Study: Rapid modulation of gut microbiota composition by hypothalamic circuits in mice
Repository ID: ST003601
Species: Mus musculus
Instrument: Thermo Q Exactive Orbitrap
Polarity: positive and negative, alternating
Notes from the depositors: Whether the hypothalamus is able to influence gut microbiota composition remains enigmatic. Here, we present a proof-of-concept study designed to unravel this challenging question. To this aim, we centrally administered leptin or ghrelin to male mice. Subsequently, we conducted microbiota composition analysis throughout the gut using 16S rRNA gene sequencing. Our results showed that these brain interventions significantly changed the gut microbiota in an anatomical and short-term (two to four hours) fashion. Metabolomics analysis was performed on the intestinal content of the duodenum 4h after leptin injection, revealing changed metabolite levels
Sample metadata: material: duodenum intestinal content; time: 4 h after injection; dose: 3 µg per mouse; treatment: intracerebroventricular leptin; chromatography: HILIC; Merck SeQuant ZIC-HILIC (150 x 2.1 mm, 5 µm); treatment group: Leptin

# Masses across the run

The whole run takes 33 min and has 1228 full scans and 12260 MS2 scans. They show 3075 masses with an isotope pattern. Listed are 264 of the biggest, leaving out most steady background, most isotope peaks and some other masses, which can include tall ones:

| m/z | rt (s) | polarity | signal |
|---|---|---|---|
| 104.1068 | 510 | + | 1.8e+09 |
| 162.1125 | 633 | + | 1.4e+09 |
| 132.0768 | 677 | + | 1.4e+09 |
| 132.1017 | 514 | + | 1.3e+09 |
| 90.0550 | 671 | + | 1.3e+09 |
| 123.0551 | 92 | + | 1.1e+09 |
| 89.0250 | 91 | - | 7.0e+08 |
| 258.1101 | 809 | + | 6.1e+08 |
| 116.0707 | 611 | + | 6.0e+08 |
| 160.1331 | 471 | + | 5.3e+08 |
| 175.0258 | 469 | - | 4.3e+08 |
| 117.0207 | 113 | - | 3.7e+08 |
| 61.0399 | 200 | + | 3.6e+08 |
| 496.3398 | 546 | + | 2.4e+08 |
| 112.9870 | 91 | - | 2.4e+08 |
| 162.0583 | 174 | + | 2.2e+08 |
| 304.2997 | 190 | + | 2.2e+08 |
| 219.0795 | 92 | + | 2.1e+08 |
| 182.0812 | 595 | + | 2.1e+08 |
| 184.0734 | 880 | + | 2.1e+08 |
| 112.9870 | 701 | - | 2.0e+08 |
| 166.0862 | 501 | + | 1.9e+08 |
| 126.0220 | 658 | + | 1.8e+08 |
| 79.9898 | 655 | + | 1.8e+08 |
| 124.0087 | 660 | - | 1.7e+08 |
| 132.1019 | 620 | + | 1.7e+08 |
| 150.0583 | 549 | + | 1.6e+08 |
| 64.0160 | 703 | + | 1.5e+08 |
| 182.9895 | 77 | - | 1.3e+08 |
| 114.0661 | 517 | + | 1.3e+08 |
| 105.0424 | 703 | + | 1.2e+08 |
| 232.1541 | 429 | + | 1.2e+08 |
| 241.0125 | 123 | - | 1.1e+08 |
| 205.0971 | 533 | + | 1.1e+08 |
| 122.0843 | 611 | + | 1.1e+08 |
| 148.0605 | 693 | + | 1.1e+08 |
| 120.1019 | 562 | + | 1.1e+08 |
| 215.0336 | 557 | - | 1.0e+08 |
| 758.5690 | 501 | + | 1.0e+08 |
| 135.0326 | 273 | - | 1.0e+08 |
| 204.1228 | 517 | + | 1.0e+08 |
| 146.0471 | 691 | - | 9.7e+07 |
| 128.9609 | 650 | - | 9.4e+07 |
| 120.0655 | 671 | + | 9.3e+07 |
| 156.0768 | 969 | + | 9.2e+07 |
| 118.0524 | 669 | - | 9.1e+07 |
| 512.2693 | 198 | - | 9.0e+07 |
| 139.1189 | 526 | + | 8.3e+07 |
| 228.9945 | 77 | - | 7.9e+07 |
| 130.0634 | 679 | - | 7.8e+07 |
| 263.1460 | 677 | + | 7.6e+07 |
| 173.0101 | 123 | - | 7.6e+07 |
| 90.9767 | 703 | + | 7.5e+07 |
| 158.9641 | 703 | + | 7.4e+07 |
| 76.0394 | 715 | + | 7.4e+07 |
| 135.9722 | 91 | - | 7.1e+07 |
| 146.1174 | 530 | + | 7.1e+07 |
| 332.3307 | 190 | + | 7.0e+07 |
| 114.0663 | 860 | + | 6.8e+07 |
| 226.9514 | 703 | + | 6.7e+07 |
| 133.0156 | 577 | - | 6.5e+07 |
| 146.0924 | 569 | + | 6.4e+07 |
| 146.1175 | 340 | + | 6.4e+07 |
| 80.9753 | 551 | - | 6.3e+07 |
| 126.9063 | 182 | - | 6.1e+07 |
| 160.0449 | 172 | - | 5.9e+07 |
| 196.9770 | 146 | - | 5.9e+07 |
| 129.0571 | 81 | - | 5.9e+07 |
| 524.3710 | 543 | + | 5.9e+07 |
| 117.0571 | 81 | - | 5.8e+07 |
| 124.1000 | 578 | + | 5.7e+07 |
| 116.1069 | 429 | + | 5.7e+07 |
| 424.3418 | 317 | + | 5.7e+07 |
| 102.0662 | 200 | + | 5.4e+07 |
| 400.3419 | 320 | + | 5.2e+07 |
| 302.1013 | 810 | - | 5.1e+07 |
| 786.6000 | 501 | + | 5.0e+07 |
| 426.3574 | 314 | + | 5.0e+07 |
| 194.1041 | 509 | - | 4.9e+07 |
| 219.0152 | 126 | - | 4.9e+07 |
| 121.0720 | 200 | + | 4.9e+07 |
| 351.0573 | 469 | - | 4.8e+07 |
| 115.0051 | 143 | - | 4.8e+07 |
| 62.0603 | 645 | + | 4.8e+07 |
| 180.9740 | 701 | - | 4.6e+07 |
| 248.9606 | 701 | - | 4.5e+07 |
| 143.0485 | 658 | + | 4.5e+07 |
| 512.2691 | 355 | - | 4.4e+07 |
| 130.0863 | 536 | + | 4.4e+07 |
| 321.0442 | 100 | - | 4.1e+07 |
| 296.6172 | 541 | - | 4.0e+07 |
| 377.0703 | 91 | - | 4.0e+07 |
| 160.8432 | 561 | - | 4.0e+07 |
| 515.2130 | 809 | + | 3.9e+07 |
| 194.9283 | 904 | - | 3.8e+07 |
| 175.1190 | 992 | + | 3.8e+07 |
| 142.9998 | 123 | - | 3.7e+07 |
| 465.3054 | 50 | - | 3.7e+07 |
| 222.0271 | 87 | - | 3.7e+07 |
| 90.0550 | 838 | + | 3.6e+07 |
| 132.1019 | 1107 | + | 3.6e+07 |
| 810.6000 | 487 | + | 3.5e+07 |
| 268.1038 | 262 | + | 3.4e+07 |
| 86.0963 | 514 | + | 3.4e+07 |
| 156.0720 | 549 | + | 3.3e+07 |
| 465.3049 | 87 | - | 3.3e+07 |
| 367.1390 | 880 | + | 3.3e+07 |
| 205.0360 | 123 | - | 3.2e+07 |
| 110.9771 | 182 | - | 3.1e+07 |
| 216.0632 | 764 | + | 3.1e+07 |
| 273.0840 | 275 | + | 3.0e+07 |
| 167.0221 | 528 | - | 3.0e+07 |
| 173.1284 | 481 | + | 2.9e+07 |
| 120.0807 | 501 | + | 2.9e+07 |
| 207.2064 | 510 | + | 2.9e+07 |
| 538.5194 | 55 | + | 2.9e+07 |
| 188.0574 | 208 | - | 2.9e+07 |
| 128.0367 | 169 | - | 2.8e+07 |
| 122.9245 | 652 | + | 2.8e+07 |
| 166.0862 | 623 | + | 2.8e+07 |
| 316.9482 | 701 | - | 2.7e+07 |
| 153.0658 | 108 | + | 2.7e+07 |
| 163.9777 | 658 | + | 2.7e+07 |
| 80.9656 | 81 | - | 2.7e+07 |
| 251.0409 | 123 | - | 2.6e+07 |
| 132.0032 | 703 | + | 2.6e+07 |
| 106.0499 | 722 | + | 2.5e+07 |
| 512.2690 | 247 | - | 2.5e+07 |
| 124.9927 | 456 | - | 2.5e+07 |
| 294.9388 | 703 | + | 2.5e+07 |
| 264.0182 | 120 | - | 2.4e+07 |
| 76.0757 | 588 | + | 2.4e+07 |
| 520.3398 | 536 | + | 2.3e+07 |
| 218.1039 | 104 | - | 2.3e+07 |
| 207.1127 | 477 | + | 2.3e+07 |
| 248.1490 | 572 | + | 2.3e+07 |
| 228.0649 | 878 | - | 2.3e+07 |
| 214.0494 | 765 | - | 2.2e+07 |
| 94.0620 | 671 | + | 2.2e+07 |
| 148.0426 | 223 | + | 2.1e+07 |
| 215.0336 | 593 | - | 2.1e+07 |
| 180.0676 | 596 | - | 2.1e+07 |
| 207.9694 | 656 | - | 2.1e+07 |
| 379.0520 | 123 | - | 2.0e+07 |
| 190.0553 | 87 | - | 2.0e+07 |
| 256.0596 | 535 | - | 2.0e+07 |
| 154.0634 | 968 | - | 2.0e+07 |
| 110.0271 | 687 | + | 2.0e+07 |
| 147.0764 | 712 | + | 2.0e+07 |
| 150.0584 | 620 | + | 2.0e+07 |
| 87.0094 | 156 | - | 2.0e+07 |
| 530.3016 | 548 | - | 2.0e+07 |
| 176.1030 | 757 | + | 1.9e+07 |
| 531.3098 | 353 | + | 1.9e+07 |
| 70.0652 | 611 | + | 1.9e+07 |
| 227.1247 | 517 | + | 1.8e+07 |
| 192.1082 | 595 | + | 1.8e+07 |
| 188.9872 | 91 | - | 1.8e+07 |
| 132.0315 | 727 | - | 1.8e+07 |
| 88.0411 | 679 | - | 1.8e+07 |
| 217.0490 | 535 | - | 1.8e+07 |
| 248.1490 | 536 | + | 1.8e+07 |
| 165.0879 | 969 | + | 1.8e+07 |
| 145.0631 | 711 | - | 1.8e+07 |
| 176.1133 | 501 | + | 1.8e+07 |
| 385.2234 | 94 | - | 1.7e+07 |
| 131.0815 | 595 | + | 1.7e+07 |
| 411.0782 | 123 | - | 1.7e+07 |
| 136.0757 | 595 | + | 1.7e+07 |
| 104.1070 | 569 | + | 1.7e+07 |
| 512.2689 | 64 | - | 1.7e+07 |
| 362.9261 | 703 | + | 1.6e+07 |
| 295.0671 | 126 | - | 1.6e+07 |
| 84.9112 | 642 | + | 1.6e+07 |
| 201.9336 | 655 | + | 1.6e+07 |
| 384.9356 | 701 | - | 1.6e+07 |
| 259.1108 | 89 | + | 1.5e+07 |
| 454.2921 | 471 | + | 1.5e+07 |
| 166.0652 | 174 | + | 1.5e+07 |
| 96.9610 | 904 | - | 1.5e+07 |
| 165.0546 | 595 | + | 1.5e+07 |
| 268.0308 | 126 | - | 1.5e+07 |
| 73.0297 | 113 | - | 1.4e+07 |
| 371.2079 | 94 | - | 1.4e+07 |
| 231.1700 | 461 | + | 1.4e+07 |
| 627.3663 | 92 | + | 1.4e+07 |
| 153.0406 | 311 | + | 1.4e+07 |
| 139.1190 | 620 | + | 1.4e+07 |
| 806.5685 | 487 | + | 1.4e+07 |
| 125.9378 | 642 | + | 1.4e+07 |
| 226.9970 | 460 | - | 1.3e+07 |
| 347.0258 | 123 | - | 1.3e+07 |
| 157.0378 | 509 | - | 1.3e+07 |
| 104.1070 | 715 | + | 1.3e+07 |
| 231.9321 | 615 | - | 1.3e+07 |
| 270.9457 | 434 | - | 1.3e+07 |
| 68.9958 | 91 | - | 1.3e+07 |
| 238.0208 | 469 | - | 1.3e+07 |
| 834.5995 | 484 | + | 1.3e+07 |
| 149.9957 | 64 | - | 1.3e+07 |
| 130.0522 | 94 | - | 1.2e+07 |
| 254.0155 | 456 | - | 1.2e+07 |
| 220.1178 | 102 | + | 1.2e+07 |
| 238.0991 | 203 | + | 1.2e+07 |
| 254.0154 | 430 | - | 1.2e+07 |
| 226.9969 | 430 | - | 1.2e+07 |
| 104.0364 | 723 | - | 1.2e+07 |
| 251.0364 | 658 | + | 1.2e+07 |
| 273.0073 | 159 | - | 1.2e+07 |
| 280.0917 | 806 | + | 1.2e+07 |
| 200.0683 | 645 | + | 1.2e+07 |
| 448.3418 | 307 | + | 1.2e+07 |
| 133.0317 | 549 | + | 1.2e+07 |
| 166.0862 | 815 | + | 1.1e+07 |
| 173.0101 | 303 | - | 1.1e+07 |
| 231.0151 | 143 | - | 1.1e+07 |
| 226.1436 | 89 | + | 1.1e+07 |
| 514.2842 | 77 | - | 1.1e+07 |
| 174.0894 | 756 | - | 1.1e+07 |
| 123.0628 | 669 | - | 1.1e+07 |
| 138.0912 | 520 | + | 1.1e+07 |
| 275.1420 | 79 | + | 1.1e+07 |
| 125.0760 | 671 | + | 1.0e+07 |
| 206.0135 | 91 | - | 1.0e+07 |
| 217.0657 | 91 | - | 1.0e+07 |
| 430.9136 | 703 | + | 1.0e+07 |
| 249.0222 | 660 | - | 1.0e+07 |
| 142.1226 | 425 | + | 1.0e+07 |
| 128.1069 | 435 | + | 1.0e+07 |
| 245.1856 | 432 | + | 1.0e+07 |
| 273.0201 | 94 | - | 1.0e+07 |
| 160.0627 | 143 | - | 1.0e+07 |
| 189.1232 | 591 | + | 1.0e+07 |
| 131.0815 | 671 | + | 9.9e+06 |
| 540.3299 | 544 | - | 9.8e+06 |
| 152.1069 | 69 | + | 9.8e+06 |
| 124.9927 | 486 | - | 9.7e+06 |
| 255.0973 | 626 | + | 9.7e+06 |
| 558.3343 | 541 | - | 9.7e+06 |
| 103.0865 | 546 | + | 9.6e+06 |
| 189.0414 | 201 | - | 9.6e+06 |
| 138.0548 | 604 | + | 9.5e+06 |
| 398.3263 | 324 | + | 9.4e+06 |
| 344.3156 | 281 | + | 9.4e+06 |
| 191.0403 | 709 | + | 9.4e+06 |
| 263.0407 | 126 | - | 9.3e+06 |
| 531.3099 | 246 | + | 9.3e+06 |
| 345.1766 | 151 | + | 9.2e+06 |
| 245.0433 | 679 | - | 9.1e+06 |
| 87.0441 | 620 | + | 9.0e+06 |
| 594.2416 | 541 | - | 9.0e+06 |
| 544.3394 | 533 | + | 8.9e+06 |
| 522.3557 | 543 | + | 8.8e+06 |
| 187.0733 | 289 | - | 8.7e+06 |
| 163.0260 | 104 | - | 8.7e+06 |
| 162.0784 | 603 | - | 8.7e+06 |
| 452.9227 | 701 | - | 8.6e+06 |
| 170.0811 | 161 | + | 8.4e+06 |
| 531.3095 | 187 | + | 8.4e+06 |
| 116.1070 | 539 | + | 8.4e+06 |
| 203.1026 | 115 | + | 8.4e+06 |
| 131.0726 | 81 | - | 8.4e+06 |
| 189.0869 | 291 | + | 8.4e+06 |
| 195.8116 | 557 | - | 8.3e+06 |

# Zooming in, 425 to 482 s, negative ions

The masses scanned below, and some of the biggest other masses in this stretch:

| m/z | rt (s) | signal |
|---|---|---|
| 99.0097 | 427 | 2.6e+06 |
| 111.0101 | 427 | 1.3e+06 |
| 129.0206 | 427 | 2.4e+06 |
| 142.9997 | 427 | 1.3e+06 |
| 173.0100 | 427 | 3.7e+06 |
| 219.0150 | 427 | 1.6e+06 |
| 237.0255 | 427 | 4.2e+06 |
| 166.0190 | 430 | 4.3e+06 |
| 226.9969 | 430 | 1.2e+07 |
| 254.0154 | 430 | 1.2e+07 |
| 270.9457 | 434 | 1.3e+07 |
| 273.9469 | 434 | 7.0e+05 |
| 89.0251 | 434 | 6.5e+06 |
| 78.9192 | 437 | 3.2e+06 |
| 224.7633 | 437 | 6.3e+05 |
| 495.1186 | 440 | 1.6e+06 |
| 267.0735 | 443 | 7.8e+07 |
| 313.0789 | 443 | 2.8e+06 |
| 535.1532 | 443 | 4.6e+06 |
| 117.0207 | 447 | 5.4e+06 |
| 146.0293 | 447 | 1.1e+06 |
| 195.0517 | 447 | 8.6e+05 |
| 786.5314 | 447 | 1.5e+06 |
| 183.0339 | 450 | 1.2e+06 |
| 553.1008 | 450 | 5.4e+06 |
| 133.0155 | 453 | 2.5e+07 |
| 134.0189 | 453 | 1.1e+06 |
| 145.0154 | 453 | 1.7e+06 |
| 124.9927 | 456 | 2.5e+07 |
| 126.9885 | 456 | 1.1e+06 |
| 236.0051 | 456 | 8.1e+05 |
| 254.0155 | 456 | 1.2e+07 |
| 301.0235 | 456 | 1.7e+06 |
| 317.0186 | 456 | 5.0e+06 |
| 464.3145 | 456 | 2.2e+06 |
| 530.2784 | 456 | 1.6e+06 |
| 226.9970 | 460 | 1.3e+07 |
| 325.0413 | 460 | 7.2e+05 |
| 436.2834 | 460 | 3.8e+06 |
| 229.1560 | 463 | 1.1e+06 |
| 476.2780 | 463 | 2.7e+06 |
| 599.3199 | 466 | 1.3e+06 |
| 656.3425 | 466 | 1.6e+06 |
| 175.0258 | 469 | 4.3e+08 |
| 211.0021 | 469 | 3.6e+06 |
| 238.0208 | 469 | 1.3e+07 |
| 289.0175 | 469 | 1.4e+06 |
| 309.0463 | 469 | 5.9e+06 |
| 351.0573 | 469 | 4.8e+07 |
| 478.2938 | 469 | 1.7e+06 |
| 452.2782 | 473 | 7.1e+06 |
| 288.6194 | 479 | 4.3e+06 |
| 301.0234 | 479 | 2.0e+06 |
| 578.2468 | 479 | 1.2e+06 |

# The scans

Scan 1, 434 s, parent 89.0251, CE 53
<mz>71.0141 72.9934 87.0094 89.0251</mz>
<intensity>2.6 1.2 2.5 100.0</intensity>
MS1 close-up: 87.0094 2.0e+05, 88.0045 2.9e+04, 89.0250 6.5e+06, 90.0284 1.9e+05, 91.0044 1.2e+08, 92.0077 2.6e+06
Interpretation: C3H5O3-; most likely C3H6O3 as [M-H]-. No structure assigned. Confidence 0.84.
Annotated peaks:
71.0141 = C3H3O2- (loss of H2O)
72.9934 = C2HO3- (loss of CH4)
89.0251 = C3H5O3- precursor
Candidates for C3H6O3 [M-H]-, with the chance of each:
Lactic acid, CC(O)C(=O)O 24%
1,1-dihydroxypropan-2-one, CC(=O)C(O)O 8%
Dihydroxyacetone, O=C(CO)CO 6%
prop-2-ene-1,1,2-triol, C=C(O)C(O)O 5%
3,3-dihydroxypropanal, O=CCC(O)O 4%
something else 53%

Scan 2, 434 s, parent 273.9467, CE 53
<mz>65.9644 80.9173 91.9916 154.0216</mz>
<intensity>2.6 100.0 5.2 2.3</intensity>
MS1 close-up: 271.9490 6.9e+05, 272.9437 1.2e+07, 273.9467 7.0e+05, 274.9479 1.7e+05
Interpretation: Reads as inorganic or metal-containing ion. Confidence 0.65.

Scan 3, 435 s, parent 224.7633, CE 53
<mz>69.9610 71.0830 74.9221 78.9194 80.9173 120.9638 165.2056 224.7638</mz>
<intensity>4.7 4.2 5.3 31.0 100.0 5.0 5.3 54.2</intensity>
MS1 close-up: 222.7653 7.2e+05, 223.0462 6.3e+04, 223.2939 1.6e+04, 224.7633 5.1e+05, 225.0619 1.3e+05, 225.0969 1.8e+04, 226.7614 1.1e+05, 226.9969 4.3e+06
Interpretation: Reads as inorganic or metal-containing ion. Confidence 0.65.

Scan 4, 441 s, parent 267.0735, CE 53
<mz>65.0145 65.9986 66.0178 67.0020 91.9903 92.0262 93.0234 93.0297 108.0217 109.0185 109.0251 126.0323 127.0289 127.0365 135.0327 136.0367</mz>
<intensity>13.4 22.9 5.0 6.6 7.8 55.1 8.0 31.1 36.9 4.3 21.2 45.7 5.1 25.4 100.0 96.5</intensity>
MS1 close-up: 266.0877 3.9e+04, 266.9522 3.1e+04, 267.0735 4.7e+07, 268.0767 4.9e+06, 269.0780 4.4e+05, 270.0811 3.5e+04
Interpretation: [M-H]- of C10H12N4O5, probably Inosine, O=c1nc[nH]c2c1ncn2C1OC(CO)C(O)C1O. Confidence 0.72. Class: Purine nucleosides.
Annotated peaks:
65.0145 = C3HN2-
65.9986 = C3NO-
92.0262 = C4H2N3-
108.0217 = C6H4O2-•
126.0323 = C6H6O3-•
135.0327 = C7H5NO2-•
Candidates for C10H12N4O5 [M-H]-, with the chance of each:
Inosine, O=c1nc[nH]c2c1ncn2C1OC(CO)C(O)C1O 72%
2-(hydroxymethyl)-5-(7H-purin-6-yloxy)oxolane-3,4-diol, OCC1OC(Oc2ncnc3nc[nH]c23)C(O)C1O 4%
something else 24%

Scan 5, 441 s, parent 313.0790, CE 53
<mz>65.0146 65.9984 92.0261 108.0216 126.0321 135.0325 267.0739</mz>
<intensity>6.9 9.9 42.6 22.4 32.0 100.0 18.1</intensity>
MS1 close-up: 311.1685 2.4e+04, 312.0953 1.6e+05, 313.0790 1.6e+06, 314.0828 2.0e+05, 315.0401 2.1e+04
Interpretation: Comes out with scan 4, and together they fit one molecule, C10H12N4O5, as [M-H]- there and [M+HCOO]- here. That would make the ion C11H13N4O7-.
Annotated peaks:
65.0146 = C3HN2-
65.9984 = C3NO-
92.0261 = C4H2N3-
108.0216 = C6H4O2-•
126.0321 = C6H6O3-•
135.0325 = C7H5NO2-•
267.0739 = C10H11N4O5- (loss of CH2O2)

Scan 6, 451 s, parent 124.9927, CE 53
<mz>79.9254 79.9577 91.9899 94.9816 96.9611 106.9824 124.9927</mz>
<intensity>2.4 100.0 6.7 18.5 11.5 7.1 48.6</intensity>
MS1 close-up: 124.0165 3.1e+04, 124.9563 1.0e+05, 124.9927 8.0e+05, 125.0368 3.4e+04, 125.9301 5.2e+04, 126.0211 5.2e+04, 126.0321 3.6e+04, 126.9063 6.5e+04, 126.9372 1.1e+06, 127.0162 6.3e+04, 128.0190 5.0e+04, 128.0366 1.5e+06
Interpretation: Neutral losses: C2H4 to 96.9611, CH2O to 94.9816. Formula: undetermined. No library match.

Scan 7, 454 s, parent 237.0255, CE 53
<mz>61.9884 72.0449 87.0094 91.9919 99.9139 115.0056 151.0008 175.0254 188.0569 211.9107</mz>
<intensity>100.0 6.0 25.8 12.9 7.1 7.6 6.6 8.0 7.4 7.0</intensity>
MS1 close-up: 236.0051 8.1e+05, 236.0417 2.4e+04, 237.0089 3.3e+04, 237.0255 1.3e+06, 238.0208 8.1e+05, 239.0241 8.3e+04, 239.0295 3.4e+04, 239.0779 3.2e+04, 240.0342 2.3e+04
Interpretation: Best ion formula, uncertain: C7H9O9-. This ion alone may not settle the call. Some main peaks are unassigned, so the spectrum may be mixed.

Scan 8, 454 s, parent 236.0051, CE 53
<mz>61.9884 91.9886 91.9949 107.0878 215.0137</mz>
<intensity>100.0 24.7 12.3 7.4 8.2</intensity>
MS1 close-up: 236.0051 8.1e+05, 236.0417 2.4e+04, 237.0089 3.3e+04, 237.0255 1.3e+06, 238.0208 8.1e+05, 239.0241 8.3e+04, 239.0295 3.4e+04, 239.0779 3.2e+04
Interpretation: Formula candidates: C6H6NO9- 0.38. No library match.

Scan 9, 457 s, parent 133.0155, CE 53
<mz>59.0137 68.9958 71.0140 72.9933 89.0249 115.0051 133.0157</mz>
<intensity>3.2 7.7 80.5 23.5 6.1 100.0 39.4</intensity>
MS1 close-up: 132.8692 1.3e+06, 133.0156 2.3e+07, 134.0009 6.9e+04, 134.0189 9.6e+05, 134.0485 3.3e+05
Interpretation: Best ion formula, uncertain: C5HN4O-. A better scan would help confirm this.

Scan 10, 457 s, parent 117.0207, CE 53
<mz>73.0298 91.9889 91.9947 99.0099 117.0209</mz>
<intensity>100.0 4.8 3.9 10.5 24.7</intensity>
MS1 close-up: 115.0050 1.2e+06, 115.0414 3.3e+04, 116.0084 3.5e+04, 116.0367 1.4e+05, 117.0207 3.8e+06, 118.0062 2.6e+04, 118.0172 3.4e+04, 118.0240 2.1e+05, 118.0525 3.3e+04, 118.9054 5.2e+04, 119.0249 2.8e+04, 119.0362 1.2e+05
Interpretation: Neutral losses: H2O to 99.0099. Fragments with one fitting formula: 73.0298 C3H5O2-. Formula: undetermined. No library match.

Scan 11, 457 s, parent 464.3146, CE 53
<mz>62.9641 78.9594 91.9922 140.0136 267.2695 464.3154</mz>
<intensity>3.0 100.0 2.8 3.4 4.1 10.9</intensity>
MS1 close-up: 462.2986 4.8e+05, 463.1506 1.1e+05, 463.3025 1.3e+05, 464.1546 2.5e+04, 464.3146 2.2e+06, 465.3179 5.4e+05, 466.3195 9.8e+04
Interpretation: C23H47NO6P-; most likely C23H48NO6P as [M-H]-. No structure assigned. Confidence 0.99.
Annotated peaks:
78.9594 = O3P-
267.2695 = C18H35O-
464.3154 = C23H47NO6P- precursor

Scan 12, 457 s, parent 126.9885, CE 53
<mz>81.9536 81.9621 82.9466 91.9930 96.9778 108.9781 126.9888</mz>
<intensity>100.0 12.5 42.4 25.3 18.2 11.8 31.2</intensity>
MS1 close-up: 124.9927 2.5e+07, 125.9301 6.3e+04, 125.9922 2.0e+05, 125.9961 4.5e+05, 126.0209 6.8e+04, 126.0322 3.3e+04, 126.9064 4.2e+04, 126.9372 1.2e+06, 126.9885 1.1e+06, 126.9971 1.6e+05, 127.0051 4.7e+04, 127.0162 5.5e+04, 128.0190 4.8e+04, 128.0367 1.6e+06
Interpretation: Reads as inorganic or metal-containing ion. Confidence 0.80. The spectrum may be mixed.

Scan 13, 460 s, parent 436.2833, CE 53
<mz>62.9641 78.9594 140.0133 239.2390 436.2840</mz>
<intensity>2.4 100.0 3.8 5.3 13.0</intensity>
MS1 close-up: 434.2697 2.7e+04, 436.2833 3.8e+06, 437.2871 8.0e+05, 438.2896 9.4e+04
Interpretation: C21H43NO6P-; most likely C21H44NO6P as [M-H]-. No structure assigned. Confidence 1.00.
Annotated peaks:
78.9594 = O3P-
239.2390 = C16H31O-
436.2840 = C21H43NO6P- precursor

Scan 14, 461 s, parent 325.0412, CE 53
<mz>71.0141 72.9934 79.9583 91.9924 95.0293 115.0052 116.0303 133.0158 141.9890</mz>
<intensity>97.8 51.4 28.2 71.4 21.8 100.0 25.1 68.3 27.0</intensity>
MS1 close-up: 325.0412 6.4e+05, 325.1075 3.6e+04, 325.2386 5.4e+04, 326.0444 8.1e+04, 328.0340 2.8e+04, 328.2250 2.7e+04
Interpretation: Fragments with one fitting formula: 72.9934 C2HO3-, 71.0141 C3H3O2-. Formula: undetermined. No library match.

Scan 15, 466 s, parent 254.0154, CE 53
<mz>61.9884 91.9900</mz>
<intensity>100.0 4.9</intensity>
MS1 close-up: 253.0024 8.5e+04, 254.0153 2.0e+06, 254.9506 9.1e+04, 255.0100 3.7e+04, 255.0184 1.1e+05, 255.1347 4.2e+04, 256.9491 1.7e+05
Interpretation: Formula candidates: C7H12NO5S2- 0.14. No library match.

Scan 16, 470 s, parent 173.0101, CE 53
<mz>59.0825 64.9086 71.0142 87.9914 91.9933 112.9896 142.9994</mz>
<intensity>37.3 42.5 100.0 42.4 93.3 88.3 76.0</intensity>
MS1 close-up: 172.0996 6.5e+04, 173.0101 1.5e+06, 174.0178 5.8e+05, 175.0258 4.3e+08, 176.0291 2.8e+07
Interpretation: The ion is C6H5O6-. Some main peaks are unassigned, so the spectrum may be mixed.

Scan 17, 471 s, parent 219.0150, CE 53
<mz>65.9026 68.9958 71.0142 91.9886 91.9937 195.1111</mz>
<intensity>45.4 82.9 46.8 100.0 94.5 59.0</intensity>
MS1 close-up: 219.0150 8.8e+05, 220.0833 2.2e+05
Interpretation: The ion is C7H7O8-. A better scan would help confirm this. Some main peaks are unassigned, so the spectrum may be mixed.

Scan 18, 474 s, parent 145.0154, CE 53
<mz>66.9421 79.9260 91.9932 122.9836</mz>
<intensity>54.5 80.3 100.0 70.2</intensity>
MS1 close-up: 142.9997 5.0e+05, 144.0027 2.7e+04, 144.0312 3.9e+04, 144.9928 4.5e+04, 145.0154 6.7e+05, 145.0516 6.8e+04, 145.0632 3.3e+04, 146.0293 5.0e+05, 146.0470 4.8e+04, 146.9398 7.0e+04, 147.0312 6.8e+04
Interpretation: Reads as inorganic or metal-containing ion. Confidence 0.65.

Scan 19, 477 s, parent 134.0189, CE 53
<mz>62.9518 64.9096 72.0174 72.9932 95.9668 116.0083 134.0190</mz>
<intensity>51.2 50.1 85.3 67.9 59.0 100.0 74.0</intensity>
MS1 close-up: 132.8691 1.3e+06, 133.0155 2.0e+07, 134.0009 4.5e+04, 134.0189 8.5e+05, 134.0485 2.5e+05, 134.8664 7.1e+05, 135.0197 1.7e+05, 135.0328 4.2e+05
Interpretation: Best ion formula, uncertain: C5HN4O-. The selected precursor is its M+1 isotope peak.

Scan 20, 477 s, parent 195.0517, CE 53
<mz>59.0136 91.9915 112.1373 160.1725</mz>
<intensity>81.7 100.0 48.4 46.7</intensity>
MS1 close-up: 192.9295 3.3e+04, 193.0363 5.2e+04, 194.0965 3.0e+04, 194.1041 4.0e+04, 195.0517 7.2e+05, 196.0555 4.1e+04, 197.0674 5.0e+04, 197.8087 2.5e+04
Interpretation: Best ion formula, uncertain: C6H11O7-. A better scan would help confirm this.

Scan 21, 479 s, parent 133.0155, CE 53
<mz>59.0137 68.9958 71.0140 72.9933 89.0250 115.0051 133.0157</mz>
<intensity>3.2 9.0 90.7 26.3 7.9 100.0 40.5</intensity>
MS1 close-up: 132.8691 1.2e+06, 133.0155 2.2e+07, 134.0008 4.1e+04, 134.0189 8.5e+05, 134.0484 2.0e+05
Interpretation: Best ion formula, uncertain: C5HN4O-. A better scan would help confirm this.

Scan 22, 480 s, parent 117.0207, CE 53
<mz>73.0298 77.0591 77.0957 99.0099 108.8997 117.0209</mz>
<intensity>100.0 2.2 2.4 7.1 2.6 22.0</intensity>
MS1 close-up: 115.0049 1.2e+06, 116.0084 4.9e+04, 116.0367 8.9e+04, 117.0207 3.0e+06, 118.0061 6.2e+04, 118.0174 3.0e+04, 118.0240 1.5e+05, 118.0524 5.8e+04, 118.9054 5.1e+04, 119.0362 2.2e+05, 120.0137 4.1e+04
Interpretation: Best ion formula, uncertain: C5HN4-. This ion alone may not settle the call.

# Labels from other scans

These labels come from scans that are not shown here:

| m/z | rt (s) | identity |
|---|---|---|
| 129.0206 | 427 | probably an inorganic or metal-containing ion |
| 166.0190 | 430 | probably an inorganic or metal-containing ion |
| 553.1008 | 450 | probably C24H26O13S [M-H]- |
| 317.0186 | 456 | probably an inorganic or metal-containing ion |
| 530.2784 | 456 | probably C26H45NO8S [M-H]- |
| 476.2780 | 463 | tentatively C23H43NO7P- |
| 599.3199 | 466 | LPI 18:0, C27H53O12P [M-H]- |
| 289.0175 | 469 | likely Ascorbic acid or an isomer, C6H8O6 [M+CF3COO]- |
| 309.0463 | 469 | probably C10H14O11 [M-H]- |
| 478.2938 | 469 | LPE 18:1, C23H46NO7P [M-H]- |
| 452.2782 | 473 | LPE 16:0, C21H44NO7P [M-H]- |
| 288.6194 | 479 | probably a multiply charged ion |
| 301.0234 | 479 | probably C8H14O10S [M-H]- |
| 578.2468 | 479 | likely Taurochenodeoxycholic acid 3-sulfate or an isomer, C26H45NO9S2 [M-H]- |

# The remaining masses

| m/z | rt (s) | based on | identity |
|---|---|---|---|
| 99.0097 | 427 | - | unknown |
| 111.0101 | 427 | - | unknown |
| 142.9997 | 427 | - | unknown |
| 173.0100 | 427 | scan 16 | probably C6H5O6- (the spectrum may be mixed) |
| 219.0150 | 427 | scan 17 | probably C7H7O8- (the spectrum may be mixed) |
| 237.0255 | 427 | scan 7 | tentatively C7H9O9- (the spectrum may be mixed), which with 226.9969 and 254.0154 fits [M+HCOO]- of C6H8O7 |
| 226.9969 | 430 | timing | probably [M+Cl]- of the molecule that gives 237.0255 (tentatively C6H8O7) |
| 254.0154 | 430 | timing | probably [M+NO3]- of the molecule that gives 237.0255 (tentatively C6H8O7) |
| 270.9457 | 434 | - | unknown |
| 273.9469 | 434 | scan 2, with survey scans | probably an isotope peak of 270.9457 |
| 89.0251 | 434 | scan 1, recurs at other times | probably C3H6O3 [M-H]- (perhaps background, or a peak's tail) |
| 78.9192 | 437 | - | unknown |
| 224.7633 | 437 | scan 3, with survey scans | probably an isotope peak of 222.7653 |
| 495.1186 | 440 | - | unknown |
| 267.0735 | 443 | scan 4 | likely Inosine, C10H12N4O5 [M-H]- |
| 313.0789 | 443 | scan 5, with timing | probably [M+HCOO]- of the molecule that gives 267.0735 (likely Inosine) |
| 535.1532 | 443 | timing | probably [2M-H]- of the molecule that gives 267.0735 (likely Inosine) |
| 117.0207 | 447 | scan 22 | tentatively C5HN4- |
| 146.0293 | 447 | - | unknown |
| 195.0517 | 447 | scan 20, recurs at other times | tentatively C6H11O7- (perhaps background, or a peak's tail) |
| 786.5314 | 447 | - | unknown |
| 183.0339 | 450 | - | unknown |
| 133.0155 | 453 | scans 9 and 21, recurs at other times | tentatively C5HN4O- (perhaps background, or a peak's tail) |
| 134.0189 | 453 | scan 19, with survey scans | probably an isotope peak of 133.0155 |
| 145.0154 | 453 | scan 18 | probably an inorganic or metal-containing ion |
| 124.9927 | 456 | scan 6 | unknown |
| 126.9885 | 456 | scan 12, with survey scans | probably an isotope peak of 124.9927 |
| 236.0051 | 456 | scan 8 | unknown |
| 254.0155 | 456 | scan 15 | unknown |
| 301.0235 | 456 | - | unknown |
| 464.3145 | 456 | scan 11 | probably C23H48NO6P [M-H]- |
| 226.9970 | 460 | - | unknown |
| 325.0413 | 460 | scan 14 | unknown |
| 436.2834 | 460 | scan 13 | probably C21H44NO6P [M-H]- |
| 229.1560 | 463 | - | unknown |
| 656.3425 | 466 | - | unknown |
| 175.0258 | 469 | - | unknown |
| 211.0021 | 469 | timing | probably [M+Cl]- of the molecule that gives 289.0175 (likely Ascorbic acid or an isomer) |
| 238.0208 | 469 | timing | probably [M+NO3]- of the molecule that gives 289.0175 (likely Ascorbic acid or an isomer) |
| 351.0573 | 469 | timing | probably [2M-H]- of the molecule that gives 289.0175 (likely Ascorbic acid or an isomer) |

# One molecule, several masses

- At 427 s, 3 masses probably come from one molecule, C6H8O7: 237.0255 [M+HCOO]-, 226.9969 [M+Cl]- and 254.0154 [M+NO3]-.
- At 443 s, 3 masses probably come from one molecule, likely Inosine (C10H12N4O5): 267.0735 [M-H]-, 313.0789 [M+HCOO]- and 535.1532 [2M-H]-.
- At 469 s, 4 masses probably come from one molecule, likely Ascorbic acid or an isomer (C6H8O6): 289.0175 [M+CF3COO]-, 211.0021 [M+Cl]-, 238.0208 [M+NO3]- and 351.0573 [2M-H]-.